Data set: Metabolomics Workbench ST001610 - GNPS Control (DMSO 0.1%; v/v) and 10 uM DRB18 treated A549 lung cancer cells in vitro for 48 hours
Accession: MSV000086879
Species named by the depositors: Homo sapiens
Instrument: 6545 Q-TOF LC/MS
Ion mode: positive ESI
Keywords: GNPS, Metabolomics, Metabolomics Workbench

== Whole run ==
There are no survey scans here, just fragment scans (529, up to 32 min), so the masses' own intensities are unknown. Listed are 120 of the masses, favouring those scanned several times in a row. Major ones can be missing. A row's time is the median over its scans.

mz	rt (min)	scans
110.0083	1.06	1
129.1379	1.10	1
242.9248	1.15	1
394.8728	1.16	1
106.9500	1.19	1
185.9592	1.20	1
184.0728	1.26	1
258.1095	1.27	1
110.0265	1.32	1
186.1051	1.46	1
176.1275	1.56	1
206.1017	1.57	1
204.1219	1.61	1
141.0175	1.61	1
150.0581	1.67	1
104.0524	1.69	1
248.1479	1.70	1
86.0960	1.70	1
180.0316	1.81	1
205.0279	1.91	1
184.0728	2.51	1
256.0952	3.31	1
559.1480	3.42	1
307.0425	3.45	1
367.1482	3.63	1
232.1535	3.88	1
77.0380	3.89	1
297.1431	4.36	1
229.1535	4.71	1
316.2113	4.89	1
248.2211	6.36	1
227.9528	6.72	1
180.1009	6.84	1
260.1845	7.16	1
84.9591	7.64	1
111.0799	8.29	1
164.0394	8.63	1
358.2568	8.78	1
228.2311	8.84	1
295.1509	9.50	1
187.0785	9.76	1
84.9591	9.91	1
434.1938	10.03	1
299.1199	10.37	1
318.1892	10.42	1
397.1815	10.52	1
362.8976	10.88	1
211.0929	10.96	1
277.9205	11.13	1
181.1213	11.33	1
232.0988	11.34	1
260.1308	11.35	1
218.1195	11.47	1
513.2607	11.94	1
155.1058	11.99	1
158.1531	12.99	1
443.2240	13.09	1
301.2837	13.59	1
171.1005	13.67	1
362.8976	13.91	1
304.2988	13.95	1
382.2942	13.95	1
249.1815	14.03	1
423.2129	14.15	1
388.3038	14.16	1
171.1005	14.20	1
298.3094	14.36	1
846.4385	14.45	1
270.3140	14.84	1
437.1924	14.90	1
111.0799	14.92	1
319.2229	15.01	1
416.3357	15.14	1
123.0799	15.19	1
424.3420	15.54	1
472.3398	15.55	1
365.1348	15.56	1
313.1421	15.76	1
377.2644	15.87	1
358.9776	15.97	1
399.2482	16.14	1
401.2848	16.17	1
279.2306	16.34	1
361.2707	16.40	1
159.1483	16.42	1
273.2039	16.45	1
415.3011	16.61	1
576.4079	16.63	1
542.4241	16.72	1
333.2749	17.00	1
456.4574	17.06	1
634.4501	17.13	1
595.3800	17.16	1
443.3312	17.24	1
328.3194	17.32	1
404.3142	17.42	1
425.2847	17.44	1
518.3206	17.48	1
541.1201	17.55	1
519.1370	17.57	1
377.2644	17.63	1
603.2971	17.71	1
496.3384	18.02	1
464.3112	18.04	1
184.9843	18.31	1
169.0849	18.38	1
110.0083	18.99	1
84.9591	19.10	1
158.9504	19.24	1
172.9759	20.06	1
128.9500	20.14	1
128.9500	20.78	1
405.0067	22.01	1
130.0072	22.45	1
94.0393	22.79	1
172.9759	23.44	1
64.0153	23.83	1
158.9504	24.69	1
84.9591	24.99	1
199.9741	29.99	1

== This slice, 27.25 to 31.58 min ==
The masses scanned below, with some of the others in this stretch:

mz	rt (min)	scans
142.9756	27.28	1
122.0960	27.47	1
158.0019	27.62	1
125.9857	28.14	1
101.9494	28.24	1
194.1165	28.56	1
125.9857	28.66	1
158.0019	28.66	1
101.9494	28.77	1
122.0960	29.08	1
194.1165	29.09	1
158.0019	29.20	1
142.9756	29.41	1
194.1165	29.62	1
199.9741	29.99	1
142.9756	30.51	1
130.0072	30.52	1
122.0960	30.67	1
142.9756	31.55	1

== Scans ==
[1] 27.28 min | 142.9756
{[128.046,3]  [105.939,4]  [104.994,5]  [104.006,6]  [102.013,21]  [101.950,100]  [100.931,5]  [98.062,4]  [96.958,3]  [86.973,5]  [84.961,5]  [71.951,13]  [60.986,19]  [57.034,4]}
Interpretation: Likely inorganic or metal-containing ion.

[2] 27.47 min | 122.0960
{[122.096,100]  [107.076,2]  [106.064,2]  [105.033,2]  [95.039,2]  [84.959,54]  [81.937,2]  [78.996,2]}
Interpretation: Ion formula probably C8H12N+.

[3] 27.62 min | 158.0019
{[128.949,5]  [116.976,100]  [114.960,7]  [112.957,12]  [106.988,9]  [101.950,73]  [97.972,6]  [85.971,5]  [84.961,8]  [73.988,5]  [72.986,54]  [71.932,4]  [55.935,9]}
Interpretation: Likely inorganic or metal-containing ion.

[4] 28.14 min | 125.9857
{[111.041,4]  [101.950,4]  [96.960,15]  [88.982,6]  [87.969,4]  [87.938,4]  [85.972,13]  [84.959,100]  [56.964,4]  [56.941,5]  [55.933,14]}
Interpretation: Likely inorganic or metal-containing ion.

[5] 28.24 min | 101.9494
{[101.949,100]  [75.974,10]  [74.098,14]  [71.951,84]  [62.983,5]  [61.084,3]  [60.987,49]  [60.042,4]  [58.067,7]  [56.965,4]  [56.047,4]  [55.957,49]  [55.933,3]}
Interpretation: Likely inorganic or metal-containing ion.

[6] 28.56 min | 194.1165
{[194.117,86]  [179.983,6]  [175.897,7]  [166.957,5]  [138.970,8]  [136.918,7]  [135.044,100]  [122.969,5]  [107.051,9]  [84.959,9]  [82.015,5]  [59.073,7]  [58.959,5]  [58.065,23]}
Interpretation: Formula candidates: C11H16NO2+ 0.11. Precursor loses C3H9N to 135.044. By mass alone: 58.065 C3H8N+.

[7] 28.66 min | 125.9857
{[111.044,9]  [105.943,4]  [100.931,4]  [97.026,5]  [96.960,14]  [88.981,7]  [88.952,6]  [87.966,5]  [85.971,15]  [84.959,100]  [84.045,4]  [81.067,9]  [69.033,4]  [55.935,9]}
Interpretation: Likely inorganic or metal-containing ion.

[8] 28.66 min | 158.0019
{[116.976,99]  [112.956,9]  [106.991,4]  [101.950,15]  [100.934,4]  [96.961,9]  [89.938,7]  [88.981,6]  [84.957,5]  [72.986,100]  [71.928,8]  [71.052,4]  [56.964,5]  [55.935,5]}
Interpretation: Likely inorganic or metal-containing ion.

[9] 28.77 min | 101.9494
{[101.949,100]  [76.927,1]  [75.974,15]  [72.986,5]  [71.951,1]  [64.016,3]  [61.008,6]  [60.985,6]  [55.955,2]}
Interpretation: Likely inorganic or metal-containing ion.

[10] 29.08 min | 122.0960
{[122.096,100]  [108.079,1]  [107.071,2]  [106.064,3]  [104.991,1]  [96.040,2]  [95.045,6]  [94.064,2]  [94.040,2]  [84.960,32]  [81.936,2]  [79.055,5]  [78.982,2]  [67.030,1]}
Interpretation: C8H12N+; most likely C8H11N as [M+H]+. No structure assigned.

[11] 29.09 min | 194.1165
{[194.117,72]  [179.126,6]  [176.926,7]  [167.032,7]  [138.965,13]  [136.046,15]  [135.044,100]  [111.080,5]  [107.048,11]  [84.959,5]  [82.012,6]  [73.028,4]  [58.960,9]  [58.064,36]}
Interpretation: C11H16NO2+; most likely C11H15NO2 as [M+H]+. No structure assigned.
Peaks:
58.064 = C3H8N+ (C8H8O2 lost)
73.028 = C3H5O2+ (C8H11N lost)
111.080 = C7H11O+ (C4H5NO lost)
135.044 = C8H7O2+ (C3H9N lost)
194.117 = C11H16NO2+ precursor

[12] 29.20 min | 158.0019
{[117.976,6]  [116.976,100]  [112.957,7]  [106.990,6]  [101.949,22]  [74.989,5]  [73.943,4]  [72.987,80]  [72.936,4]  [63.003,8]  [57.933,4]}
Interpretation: Likely inorganic or metal-containing ion.

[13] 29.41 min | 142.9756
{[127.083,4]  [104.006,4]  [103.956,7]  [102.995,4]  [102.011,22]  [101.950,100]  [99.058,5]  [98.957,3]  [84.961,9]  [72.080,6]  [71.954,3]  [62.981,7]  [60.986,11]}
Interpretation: Likely inorganic or metal-containing ion.

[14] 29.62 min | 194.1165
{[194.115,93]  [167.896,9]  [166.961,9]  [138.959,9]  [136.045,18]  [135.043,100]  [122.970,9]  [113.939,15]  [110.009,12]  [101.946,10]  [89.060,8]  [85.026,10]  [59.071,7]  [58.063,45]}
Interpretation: Precursor loses C3H9N to 135.043. By mass alone: 89.060 C4H9O2+.

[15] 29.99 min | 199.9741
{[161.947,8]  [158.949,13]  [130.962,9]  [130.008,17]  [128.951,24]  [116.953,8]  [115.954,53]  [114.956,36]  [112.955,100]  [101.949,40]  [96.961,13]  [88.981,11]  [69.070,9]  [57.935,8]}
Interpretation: Likely inorganic or metal-containing ion.

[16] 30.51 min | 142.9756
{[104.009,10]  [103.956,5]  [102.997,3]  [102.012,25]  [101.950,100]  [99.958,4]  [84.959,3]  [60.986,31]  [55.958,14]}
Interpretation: Likely inorganic or metal-containing ion.

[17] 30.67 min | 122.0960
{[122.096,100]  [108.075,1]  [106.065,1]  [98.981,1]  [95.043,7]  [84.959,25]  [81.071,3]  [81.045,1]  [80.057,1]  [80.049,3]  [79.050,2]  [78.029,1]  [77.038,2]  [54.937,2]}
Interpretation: Ion formula probably C8H12N+. A better scan would help confirm this.

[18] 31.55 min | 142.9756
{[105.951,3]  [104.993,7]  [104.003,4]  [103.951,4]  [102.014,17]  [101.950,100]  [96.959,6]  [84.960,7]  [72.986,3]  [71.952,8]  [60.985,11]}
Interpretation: Likely inorganic or metal-containing ion.

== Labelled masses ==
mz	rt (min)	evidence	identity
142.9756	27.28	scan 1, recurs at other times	probably an inorganic or metal-containing ion (perhaps background, or a peak's tail)
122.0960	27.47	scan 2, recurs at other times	tentatively C8H12N+ (perhaps background, or a peak's tail)
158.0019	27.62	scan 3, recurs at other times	probably an inorganic or metal-containing ion (perhaps background, or a peak's tail)
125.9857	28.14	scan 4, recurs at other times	probably an inorganic or metal-containing ion (perhaps background, or a peak's tail)
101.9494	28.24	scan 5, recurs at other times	probably an inorganic or metal-containing ion (perhaps background, or a peak's tail)
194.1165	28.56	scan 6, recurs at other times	unknown (perhaps background, or a peak's tail)
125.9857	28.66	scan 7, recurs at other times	probably an inorganic or metal-containing ion (perhaps background, or a peak's tail)
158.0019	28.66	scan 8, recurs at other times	probably an inorganic or metal-containing ion (perhaps background, or a peak's tail)
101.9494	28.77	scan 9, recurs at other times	probably an inorganic or metal-containing ion (perhaps background, or a peak's tail)
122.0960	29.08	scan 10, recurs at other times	probably C8H11N [M+H]+ (perhaps background, or a peak's tail)
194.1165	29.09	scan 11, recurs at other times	probably C11H15NO2 [M+H]+ (perhaps background, or a peak's tail)
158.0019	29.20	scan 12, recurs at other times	probably an inorganic or metal-containing ion (perhaps background, or a peak's tail)
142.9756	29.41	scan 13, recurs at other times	probably an inorganic or metal-containing ion (perhaps background, or a peak's tail)
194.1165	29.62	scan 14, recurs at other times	unknown (perhaps background, or a peak's tail)
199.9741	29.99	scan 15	probably an inorganic or metal-containing ion
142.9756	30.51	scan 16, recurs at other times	probably an inorganic or metal-containing ion (perhaps background, or a peak's tail)
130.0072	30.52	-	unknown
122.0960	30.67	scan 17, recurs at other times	tentatively C8H12N+ (perhaps background, or a peak's tail)
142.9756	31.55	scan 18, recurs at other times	probably an inorganic or metal-containing ion (perhaps background, or a peak's tail)